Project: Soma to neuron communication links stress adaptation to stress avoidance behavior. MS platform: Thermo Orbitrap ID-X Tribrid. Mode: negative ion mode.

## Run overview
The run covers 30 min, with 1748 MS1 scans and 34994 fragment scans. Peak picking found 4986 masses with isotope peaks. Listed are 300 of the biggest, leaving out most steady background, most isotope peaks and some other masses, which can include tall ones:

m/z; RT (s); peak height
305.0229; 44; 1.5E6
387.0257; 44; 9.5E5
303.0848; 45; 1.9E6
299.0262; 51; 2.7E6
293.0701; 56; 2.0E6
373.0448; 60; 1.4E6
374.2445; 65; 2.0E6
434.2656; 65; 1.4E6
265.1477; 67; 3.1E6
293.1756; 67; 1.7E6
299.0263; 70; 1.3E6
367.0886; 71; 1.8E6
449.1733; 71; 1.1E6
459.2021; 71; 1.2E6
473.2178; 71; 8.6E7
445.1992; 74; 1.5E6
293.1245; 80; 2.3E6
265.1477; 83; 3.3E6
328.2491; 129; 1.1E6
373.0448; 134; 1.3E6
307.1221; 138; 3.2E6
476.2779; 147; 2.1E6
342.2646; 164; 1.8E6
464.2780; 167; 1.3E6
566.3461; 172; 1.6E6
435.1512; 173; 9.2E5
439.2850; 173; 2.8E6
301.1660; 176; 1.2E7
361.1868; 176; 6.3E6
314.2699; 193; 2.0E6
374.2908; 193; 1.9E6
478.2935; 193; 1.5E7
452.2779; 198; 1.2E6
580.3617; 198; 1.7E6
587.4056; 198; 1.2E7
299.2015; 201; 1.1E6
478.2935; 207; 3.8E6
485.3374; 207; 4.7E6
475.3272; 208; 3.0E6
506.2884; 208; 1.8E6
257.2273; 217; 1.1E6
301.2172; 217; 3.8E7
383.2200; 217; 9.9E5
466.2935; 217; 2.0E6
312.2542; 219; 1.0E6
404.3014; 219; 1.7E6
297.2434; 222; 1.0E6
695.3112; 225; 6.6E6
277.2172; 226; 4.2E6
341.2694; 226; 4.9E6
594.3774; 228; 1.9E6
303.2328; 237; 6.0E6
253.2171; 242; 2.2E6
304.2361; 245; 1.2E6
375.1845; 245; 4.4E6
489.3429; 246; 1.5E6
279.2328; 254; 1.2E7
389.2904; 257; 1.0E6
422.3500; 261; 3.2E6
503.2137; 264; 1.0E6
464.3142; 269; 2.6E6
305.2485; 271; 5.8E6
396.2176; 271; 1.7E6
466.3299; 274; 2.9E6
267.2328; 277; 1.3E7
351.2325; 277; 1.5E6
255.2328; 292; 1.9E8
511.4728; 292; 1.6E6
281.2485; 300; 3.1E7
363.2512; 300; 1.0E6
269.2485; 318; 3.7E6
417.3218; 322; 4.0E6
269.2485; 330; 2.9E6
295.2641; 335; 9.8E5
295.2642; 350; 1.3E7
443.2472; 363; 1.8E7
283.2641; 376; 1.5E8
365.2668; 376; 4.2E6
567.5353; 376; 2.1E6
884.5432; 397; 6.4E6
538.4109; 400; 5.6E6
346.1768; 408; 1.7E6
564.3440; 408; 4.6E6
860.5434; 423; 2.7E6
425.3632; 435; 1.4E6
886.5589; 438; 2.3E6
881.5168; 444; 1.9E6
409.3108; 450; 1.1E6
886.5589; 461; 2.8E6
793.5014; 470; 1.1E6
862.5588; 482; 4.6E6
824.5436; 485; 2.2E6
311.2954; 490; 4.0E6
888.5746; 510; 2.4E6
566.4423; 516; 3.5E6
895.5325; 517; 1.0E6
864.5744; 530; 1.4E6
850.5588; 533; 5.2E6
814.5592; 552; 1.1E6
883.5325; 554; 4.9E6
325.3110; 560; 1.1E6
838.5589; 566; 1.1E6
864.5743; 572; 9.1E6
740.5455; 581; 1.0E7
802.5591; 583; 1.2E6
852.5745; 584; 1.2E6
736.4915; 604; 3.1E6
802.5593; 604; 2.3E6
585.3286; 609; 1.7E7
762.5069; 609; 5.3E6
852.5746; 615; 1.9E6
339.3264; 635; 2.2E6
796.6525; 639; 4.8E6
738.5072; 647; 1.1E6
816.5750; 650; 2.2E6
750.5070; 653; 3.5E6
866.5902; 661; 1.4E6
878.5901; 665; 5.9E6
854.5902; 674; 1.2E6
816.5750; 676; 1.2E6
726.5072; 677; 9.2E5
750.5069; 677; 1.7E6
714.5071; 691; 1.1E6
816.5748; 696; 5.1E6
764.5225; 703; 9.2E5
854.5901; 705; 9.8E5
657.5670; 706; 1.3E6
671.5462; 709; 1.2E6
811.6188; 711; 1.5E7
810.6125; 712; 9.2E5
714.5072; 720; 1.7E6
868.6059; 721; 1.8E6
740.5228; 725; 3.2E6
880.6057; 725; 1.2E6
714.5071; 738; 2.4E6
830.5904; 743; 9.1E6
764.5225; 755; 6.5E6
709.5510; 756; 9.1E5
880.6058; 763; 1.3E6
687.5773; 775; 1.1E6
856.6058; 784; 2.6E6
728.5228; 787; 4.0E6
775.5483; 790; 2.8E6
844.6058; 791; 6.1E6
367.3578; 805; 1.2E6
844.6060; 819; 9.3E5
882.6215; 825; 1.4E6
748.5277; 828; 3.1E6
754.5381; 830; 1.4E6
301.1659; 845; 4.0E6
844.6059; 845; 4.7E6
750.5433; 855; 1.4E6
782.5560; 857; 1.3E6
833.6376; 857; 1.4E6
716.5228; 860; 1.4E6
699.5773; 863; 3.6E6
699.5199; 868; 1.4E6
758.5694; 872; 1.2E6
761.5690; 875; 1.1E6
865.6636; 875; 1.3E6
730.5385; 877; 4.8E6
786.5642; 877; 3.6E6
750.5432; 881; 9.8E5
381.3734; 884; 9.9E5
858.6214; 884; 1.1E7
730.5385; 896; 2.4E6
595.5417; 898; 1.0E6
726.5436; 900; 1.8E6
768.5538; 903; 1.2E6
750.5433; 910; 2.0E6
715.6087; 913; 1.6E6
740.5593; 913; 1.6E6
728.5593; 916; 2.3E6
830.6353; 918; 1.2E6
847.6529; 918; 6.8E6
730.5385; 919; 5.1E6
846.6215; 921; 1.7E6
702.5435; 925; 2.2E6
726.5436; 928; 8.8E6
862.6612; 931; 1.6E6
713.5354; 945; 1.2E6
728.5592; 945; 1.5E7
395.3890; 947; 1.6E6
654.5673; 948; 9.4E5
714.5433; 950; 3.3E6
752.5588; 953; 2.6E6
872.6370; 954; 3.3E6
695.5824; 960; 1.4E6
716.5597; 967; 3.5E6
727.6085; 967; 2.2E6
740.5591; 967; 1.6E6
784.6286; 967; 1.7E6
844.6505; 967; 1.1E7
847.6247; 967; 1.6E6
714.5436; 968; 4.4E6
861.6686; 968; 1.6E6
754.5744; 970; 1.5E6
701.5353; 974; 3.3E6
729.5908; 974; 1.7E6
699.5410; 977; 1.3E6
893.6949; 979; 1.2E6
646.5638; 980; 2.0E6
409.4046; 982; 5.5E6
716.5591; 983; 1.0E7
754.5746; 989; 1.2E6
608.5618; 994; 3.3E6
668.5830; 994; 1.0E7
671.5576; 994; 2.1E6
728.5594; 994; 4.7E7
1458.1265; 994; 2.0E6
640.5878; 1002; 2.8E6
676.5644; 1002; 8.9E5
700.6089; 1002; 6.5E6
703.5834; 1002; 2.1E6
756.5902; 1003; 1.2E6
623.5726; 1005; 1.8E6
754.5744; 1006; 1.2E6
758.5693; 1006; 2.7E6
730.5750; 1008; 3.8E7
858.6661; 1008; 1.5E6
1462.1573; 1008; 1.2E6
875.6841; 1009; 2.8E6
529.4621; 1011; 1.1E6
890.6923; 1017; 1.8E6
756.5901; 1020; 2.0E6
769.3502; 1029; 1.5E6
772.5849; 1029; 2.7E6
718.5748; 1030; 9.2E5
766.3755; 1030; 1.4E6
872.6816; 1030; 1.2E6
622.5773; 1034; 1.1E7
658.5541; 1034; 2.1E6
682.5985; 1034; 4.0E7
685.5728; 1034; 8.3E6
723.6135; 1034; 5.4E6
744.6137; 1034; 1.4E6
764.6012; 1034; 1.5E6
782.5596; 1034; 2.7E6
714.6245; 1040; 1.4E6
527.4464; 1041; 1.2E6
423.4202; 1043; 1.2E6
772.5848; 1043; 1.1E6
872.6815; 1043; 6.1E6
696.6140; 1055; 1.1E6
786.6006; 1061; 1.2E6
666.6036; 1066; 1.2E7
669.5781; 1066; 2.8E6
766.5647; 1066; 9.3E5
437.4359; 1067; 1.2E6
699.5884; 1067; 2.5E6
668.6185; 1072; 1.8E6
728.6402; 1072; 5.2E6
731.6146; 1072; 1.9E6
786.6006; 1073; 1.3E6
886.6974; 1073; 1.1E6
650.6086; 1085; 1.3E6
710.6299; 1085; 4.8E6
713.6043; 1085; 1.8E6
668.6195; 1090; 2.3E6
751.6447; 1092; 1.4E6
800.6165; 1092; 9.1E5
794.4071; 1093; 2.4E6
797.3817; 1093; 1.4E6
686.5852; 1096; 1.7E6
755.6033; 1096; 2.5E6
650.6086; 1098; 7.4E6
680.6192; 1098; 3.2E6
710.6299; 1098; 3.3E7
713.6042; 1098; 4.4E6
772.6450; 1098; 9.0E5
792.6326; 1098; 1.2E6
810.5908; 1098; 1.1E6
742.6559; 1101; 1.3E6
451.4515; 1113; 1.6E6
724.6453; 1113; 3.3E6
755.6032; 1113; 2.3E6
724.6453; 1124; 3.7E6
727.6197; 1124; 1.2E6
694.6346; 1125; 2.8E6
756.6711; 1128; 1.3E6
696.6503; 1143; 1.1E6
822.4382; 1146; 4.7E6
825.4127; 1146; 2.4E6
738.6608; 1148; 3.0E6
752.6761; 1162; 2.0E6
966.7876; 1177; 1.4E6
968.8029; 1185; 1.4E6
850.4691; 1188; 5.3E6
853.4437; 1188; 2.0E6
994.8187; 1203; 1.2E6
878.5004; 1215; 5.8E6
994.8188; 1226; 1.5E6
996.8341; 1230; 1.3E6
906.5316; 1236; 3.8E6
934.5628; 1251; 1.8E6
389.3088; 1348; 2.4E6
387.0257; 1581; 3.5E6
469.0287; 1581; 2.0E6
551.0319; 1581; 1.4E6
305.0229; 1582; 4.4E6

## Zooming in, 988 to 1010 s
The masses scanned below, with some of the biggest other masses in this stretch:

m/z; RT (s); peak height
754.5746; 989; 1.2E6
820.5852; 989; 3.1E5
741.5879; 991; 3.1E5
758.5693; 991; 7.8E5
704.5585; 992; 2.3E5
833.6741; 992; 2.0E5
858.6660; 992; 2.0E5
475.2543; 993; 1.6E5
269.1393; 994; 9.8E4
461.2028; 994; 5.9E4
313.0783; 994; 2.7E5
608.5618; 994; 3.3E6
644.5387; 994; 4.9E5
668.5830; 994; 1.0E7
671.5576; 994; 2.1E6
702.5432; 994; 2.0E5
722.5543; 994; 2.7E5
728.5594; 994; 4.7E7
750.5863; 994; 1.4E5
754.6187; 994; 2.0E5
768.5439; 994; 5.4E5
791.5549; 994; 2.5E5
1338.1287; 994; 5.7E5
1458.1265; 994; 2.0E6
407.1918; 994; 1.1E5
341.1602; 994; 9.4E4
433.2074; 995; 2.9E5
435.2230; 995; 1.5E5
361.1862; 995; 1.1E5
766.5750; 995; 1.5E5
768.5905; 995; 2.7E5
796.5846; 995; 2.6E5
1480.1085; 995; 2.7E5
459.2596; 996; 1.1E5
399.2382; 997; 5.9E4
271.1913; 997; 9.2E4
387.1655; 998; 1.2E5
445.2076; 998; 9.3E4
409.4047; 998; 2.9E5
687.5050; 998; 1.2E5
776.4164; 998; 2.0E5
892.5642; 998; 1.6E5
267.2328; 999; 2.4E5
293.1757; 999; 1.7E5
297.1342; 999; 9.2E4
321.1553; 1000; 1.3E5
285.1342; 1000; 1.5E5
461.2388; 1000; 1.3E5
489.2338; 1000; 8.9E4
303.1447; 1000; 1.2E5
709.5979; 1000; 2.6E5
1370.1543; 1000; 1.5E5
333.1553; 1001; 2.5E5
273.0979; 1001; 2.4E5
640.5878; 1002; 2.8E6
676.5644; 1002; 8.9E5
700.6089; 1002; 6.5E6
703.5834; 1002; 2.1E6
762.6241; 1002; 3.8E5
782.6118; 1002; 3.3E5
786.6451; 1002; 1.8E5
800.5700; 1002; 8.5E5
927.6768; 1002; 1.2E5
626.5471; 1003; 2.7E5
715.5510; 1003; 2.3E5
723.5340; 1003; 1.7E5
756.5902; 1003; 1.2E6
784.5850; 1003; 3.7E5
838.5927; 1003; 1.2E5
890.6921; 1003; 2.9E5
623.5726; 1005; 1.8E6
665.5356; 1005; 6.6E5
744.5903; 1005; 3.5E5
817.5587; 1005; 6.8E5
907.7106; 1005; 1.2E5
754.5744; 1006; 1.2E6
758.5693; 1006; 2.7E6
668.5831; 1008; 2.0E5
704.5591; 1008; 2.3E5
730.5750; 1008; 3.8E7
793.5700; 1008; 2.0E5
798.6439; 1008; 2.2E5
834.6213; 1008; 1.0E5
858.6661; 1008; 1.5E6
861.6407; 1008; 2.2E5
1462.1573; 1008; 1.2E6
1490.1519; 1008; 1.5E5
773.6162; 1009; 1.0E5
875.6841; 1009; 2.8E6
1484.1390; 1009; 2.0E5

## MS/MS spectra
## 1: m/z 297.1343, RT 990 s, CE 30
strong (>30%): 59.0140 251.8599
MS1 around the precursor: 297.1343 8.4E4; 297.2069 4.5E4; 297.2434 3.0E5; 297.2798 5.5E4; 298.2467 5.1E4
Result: Tentative composition C15H21O6-. A better scan would help confirm this. The spectrum may be mixed.
Annotated peaks:
- 59.0140 = C2H3O2-

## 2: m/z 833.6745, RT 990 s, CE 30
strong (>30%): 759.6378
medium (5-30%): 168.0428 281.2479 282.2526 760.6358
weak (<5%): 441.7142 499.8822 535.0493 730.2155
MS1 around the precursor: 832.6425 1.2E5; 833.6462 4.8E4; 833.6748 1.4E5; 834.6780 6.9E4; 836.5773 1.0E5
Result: Likely the lipid SM 39:0;O2 (C44H91N2O6P, [M+CH3COO]-).
Annotated peaks:
- 168.0428 = C4H11NO4P-
- 281.2479 = C18H33O2-
- 759.6378 = C43H88N2O6P- (loss of C3H6O2)

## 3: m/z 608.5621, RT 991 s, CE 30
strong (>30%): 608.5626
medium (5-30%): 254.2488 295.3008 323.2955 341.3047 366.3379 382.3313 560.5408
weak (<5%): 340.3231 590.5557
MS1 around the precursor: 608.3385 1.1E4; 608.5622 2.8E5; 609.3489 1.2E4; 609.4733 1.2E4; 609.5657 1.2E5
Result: Likely the lipid Cer 38:1;O3 (C38H75NO4, [M-H]-).
Annotated peaks:
- 254.2488 = C16H32NO-
- 295.3008 = C20H39O-
- 323.2955 = C21H39O2-
- 366.3379 = C23H44NO2-
- 560.5408 = C37H70NO2- (loss of CH4O2)
- 608.5626 = C38H74NO4- (precursor)

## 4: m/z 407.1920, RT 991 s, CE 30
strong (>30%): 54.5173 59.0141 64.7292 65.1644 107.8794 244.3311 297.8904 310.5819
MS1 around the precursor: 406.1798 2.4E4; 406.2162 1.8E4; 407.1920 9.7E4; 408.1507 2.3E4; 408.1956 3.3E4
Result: Tentative composition C18H31O10-. A better scan would help confirm this. Much of the strong signal is not assigned to this ion.

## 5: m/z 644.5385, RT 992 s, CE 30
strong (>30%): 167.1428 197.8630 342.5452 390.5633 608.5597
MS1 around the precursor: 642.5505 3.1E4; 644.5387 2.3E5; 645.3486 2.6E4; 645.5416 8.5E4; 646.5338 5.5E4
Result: Elutes with scan 3, and the two masses fit one molecule, C38H75NO4, as [M-H]- there and [M+Cl]- here. So this ion is probably C38H75ClNO4-.

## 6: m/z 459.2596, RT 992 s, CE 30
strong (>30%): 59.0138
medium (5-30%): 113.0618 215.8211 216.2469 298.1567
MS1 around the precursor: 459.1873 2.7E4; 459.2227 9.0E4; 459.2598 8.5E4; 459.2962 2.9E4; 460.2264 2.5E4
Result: Tentative composition C23H39O9-. A better scan would help confirm this. The spectrum may be mixed.
Annotated peaks:
- 59.0138 = C2H3O2-

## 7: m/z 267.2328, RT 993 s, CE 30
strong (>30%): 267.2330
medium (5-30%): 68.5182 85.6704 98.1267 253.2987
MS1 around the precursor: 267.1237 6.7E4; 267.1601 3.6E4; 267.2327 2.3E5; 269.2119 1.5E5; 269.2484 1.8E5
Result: Tentative composition C17H31O2-. Another ion of the same compound would help confirm this.

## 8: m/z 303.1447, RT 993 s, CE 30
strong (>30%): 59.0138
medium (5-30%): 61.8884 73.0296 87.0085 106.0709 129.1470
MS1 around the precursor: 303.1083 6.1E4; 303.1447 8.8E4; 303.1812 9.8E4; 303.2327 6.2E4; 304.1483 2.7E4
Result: Tentative composition C14H23O7-. The spectrum may be mixed.
Annotated peaks:
- 59.0138 = C2H3O2-
- 73.0296 = C3H5O2-
- 87.0085 = C3H3O3-

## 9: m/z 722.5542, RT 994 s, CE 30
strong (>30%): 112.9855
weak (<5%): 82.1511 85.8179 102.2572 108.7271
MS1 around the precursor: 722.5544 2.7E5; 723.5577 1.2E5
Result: Appears at about the same time as scan 3, and the two masses fit one molecule, C38H75NO4, as [M-H]- there and [M+CF3COO]- here. Likely the lipid Cer 38:1;O3 (C38H75NO4, [M+CF3COO]-). Another ion of the same compound would help confirm this.
Annotated peaks:
- 112.9855 = C2F3O2-

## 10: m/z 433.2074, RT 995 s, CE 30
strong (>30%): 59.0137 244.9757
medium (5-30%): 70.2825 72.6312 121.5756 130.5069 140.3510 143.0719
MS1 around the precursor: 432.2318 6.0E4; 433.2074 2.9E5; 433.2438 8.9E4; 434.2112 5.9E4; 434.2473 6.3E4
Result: Tentative composition C20H33O10-. A better scan would help confirm this. Much of the strong signal is not assigned to this ion.

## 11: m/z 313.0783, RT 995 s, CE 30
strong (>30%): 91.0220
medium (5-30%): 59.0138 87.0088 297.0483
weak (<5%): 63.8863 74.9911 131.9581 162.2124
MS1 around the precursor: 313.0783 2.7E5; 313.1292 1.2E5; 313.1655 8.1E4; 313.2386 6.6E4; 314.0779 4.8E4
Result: Ranked ion formulas (unconfirmed): C11H21O6S2- 0.21. The spectrum may be mixed.

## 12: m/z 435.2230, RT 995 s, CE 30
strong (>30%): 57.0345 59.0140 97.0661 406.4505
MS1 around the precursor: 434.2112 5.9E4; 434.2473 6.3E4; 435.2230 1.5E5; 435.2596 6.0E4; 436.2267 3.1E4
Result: Tentative composition C20H35O10-.
Annotated peaks:
- 57.0345 = C3H5O-
- 59.0140 = C2H3O2-
- 97.0661 = C6H9O-

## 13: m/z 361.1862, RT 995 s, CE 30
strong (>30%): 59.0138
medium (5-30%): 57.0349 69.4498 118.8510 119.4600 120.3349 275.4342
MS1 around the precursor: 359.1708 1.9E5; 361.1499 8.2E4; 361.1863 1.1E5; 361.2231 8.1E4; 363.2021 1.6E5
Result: Ion formula C17H29O8-; adduct and structure open. The spectrum may be mixed.
Annotated peaks:
- 57.0349 = C3H5O-
- 59.0138 = C2H3O2-

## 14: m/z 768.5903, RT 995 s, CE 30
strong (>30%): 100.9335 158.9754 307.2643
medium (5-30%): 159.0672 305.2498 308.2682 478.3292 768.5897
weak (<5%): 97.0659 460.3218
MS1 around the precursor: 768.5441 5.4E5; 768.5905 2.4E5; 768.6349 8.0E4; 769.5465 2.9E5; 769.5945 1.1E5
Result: Likely formula C44H84NO7P ([M-H]-, ion C44H83NO7P-). The spectrum may be mixed.

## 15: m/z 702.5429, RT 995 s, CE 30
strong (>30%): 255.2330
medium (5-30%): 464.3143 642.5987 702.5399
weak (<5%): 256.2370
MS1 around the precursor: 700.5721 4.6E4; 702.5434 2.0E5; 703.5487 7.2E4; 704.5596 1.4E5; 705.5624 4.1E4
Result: Tentative composition C39H77NO7P-.
Annotated peaks:
- 255.2330 = C16H31O2-
- 464.3143 = C23H47NO6P-
- 702.5399 = C39H77NO7P- (precursor)

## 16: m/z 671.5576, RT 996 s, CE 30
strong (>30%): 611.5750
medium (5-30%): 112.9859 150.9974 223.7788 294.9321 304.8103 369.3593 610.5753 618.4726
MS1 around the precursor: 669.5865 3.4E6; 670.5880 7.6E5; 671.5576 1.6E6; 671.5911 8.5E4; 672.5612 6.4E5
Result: Elutes with scan 3, and the two masses fit one molecule, C38H75NO4, as [M-H]- there and [M+NO3]- here. From this scan alone: Reads as inorganic or metal-containing ion.

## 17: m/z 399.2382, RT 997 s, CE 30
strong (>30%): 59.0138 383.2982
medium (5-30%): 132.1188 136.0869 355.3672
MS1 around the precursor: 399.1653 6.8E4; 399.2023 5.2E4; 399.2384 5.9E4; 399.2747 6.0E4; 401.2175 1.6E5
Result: Ion formula C21H35O7-; adduct and structure open. Much of the strong signal is not assigned to this ion. The spectrum may be mixed.

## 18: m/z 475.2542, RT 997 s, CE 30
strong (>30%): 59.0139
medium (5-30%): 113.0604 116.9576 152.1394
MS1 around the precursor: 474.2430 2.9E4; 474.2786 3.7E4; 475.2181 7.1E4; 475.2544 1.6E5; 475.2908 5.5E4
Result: Tentative composition C23H39O10-.
Annotated peaks:
- 59.0139 = C2H3O2-
- 113.0604 = C6H9O2-

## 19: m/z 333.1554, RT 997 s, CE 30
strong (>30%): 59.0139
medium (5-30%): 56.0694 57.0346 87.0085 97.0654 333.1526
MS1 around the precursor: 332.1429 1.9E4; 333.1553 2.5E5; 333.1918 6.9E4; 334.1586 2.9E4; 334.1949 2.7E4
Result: Tentative composition C15H25O8-. A better scan would help confirm this.
Annotated peaks:
- 57.0346 = C3H5O-
- 59.0139 = C2H3O2-
- 87.0085 = C3H3O3-
- 97.0654 = C6H9O-
- 333.1526 = C15H25O8- (precursor)

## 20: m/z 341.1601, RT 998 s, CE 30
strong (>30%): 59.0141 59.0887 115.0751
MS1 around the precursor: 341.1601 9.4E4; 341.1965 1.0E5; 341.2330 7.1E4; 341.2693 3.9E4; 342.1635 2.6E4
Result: Tentative composition C17H25O7-. The spectrum may be mixed.
Annotated peaks:
- 59.0141 = C2H3O2-

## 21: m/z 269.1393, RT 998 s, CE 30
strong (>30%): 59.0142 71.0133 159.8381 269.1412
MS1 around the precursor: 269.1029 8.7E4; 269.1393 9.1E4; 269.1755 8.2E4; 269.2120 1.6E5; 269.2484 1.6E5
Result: Tentative composition C14H21O5-. The spectrum may be mixed.
Annotated peaks:
- 59.0142 = C2H3O2-
- 71.0133 = C3H3O2- (loss of C11H18O3)
- 269.1412 = C14H21O5- (precursor)

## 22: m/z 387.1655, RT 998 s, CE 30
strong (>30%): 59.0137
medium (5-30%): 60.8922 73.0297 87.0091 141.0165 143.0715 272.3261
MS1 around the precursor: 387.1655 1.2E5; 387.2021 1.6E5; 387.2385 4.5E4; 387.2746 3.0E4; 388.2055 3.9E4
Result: Tentative composition C18H27O9-. The spectrum may be mixed.
Annotated peaks:
- 59.0137 = C2H3O2-
- 73.0297 = C3H5O2-
- 87.0091 = C3H3O3-
- 143.0715 = C7H11O3-

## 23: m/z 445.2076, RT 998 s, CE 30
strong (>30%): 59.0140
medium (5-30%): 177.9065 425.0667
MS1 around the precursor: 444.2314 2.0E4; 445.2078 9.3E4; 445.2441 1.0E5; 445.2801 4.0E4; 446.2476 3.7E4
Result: Ion formula C21H33O10-; adduct and structure open. A better scan would help confirm this. The spectrum may be mixed.
Annotated peaks:
- 59.0140 = C2H3O2-

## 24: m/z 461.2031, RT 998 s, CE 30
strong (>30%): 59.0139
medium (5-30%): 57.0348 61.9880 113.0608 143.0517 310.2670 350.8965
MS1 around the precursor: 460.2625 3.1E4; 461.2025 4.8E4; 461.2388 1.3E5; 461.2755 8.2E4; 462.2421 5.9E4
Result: Ion formula C21H33O11-; adduct and structure open. A better scan would help confirm this. The spectrum may be mixed.
Annotated peaks:
- 57.0348 = C3H5O-
- 59.0139 = C2H3O2-
- 113.0608 = C6H9O2-

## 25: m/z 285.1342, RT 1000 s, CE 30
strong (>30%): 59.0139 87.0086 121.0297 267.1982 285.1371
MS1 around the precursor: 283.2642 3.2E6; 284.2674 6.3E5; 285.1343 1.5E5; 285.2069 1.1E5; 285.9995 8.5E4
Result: Tentative composition C14H21O6-. The spectrum may be mixed.
Annotated peaks:
- 59.0139 = C2H3O2-
- 87.0086 = C3H3O3- (loss of C11H18O3)
- 121.0297 = C7H5O2- (loss of C7H16O4)
- 285.1371 = C14H21O6- (precursor)

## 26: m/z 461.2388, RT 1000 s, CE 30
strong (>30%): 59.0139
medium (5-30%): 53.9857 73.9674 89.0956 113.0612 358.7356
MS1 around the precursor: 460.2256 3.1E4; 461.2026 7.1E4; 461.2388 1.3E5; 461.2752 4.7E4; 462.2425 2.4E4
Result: Ion formula C22H37O10-; adduct and structure open. A better scan would help confirm this.
Annotated peaks:
- 59.0139 = C2H3O2-
- 113.0612 = C6H9O2-

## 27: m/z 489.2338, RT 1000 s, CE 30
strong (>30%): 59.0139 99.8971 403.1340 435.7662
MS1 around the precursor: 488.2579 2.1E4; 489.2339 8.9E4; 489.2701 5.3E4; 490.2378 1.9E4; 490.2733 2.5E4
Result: Tentative composition C23H37O11-. Another ion of the same compound would help confirm this. Much of the strong signal is not assigned to this ion. The spectrum may be mixed.

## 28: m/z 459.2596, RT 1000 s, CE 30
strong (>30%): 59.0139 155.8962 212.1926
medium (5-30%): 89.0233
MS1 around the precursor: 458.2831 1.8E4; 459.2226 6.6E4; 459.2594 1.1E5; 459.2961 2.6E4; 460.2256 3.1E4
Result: Tentative composition C23H39O9-. A better scan would help confirm this.
Annotated peaks:
- 59.0139 = C2H3O2-

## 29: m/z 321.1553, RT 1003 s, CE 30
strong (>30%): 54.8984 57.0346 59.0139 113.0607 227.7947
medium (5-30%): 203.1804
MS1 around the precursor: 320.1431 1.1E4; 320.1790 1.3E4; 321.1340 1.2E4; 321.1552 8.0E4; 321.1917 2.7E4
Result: Tentative composition C14H25O8-. A better scan would help confirm this.
Annotated peaks:
- 57.0346 = C3H5O-
- 59.0139 = C2H3O2-
- 113.0607 = C6H9O2-

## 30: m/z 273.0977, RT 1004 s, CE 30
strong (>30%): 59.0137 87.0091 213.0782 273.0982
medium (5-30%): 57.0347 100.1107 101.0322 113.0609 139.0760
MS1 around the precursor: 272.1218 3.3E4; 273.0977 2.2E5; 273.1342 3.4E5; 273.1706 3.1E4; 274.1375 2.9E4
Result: Ion formula C12H17O7-; adduct and structure open.
Annotated peaks:
- 57.0347 = C3H5O-
- 59.0137 = C2H3O2-
- 87.0091 = C3H3O3- (loss of C9H14O4)
- 113.0609 = C6H9O2- (loss of C6H8O5)
- 139.0760 = C8H11O2- (loss of C4H6O5)
- 273.0982 = C12H17O7- (precursor)

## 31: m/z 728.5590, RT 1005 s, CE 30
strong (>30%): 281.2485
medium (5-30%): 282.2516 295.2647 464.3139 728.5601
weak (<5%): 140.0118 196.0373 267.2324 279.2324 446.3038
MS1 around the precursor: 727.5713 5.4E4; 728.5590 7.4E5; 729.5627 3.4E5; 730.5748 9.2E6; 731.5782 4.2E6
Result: Ion formula C41H79NO7P-; adduct and structure open.
Annotated peaks:
- 281.2485 = C18H33O2-
- 295.2647 = C19H35O2-
- 446.3038 = C23H45NO5P-
- 464.3139 = C23H47NO6P-
- 728.5601 = C41H79NO7P- (precursor)

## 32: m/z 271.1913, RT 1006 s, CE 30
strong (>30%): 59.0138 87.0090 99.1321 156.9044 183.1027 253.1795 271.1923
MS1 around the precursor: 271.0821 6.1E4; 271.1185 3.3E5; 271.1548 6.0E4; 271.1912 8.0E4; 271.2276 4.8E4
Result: Ion formula C15H27O4-; adduct and structure open.
Annotated peaks:
- 59.0138 = C2H3O2-
- 87.0090 = C3H3O3- (loss of C12H24O)
- 183.1027 = C10H15O3- (loss of C5H12O)
- 271.1923 = C15H27O4- (precursor)

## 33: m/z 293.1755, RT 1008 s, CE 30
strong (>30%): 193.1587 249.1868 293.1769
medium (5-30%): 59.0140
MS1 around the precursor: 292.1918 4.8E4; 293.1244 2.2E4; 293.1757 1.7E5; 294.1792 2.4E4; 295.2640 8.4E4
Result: Likely formula C17H26O4 ([M-H]-, ion C17H25O4-).

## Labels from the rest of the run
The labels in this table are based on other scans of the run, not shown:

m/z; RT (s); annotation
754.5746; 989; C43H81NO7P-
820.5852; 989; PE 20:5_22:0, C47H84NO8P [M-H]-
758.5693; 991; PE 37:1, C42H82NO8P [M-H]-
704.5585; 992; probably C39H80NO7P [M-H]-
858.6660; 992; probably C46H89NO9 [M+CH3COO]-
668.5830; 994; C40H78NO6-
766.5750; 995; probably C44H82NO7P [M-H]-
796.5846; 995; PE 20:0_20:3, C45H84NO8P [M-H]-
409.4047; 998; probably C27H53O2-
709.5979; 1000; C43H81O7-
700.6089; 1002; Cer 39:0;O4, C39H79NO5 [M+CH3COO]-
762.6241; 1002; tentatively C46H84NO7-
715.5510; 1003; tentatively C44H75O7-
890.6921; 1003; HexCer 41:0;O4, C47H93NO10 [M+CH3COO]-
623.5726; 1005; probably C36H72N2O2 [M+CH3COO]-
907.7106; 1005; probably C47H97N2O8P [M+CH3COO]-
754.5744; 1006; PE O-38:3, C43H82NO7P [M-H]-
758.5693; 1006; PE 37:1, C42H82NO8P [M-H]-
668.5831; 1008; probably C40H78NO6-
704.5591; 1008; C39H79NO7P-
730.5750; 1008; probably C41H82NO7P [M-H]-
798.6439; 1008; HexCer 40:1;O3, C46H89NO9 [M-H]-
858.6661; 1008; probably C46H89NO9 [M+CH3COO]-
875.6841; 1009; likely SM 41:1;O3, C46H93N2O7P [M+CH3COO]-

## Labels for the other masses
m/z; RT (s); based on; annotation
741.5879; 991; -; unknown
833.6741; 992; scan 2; likely SM 39:0;O2, C44H91N2O6P [M+CH3COO]-
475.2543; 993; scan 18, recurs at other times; tentatively C23H39O10- (perhaps background, or a peak's tail)
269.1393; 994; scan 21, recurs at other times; tentatively C14H21O5- (the spectrum may be mixed) (perhaps background, or a peak's tail)
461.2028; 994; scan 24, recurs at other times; probably C21H33O11- (the spectrum may be mixed) (perhaps background, or a peak's tail)
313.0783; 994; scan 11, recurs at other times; unknown (perhaps background, or a peak's tail)
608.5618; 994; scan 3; likely Cer 38:1;O3, C38H75NO4 [M-H]-
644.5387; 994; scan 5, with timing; probably [M+Cl]- of the molecule that gives 608.5618 (likely Cer 38:1;O3)
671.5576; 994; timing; probably [M+NO3]- of the molecule that gives 608.5618 (likely Cer 38:1;O3)
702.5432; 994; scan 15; tentatively C39H77NO7P-
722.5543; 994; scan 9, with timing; probably [M+CF3COO]- of the molecule that gives 608.5618 (likely Cer 38:1;O3)
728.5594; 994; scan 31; C41H79NO7P-, which with 791.5549, 1458.1265 and 1480.1085 fits [M-H]- of C41H80NO7P
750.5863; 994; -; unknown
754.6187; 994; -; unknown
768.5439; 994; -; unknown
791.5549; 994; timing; probably [M+NO3]- of the molecule that gives 728.5594 (C41H80NO7P)
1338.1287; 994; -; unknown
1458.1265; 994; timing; probably [2M-H]- of the molecule that gives 728.5594 (C41H80NO7P)
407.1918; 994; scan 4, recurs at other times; tentatively C18H31O10- (the spectrum may be mixed) (perhaps background, or a peak's tail)
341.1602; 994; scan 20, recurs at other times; tentatively C17H25O7- (the spectrum may be mixed) (perhaps background, or a peak's tail)
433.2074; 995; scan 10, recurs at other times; tentatively C20H33O10- (the spectrum may be mixed) (perhaps background, or a peak's tail)
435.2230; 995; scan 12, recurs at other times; tentatively C20H35O10- (perhaps background, or a peak's tail)
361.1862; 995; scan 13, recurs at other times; C17H29O8- (the spectrum may be mixed) (perhaps background, or a peak's tail)
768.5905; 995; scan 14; probably C44H84NO7P [M-H]- (the spectrum may be mixed)
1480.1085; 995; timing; probably [2M+Na-2H]- of the molecule that gives 728.5594 (C41H80NO7P)
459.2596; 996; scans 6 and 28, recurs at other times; tentatively C23H39O9- (the spectrum may be mixed) (perhaps background, or a peak's tail)
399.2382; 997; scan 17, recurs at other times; probably C21H35O7- (the spectrum may be mixed) (perhaps background, or a peak's tail)
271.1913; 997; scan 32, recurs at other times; C15H27O4- (perhaps background, or a peak's tail)
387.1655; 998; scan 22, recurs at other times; tentatively C18H27O9- (the spectrum may be mixed) (perhaps background, or a peak's tail)
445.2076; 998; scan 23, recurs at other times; probably C21H33O10- (the spectrum may be mixed) (perhaps background, or a peak's tail)
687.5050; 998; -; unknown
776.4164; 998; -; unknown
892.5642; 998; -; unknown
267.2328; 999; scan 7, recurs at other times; tentatively C17H31O2- (perhaps background, or a peak's tail)
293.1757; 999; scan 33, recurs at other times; probably C17H26O4 [M-H]- (perhaps background, or a peak's tail)
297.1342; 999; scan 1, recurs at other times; tentatively C15H21O6- (the spectrum may be mixed) (perhaps background, or a peak's tail)
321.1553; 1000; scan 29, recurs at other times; tentatively C14H25O8- (perhaps background, or a peak's tail)
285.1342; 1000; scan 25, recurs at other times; tentatively C14H21O6- (the spectrum may be mixed) (perhaps background, or a peak's tail)
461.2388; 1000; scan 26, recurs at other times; probably C22H37O10- (perhaps background, or a peak's tail)
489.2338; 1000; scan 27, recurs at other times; tentatively C23H37O11- (the spectrum may be mixed) (perhaps background, or a peak's tail)
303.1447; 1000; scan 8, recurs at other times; tentatively C14H23O7- (the spectrum may be mixed) (perhaps background, or a peak's tail)
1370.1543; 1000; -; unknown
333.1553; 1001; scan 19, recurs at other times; tentatively C15H25O8- (perhaps background, or a peak's tail)
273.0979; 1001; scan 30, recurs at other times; C12H17O7- (perhaps background, or a peak's tail)
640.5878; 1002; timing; probably [M-H]- of the molecule that gives 700.6089 (Cer 39:0;O4)
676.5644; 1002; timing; probably [M+Cl]- of the molecule that gives 700.6089 (Cer 39:0;O4)
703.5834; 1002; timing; probably [M+NO3]- of the molecule that gives 700.6089 (Cer 39:0;O4)
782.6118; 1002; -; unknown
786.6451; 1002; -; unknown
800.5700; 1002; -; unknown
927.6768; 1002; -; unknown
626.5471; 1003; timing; probably [M+NO3]- of the molecule that gives 623.5726 (C36H72N2O2)
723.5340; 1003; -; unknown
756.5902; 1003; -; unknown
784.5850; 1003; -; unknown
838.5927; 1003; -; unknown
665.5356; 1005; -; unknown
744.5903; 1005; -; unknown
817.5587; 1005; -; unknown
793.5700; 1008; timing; probably [M+NO3]- of the molecule that gives 730.5750 (C41H82NO7P)
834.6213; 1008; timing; probably [M+Cl]- of the molecule that gives 798.6439 (HexCer 40:1;O3)
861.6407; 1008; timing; probably [M+NO3]- of the molecule that gives 798.6439 (HexCer 40:1;O3)
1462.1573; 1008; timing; probably [2M-H]- of the molecule that gives 730.5750 (C41H82NO7P)
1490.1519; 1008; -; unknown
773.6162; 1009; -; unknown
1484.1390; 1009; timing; probably [2M+Na-2H]- of the molecule that gives 730.5750 (C41H82NO7P)

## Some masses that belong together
- At 994 s, 4 masses probably come from one molecule, likely Cer 38:1;O3 (C38H75NO4): 608.5618 [M-H]-, 644.5387 [M+Cl]-, 671.5576 [M+NO3]- and 722.5543 [M+CF3COO]-.
- At 994 s, 4 masses probably come from one molecule, C41H80NO7P: 728.5594 [M-H]-, 791.5549 [M+NO3]-, 1458.1265 [2M-H]- and 1480.1085 [2M+Na-2H]-.
- At 1002 s, 4 masses probably come from one molecule, Cer 39:0;O4 (C39H79NO5): 700.6089 [M+CH3COO]-, 640.5878 [M-H]-, 676.5644 [M+Cl]- and 703.5834 [M+NO3]-.
- At 1005 s, 2 masses probably come from one molecule, C36H72N2O2: 623.5726 [M+CH3COO]- and 626.5471 [M+NO3]-.
- At 1008 s, 3 masses probably come from one molecule, HexCer 40:1;O3 (C46H89NO9): 798.6439 [M-H]-, 834.6213 [M+Cl]- and 861.6407 [M+NO3]-.
- At 1008 s, 4 masses probably come from one molecule, C41H82NO7P: 730.5750 [M-H]-, 793.5700 [M+NO3]-, 1462.1573 [2M-H]- and 1484.1390 [2M+Na-2H]-.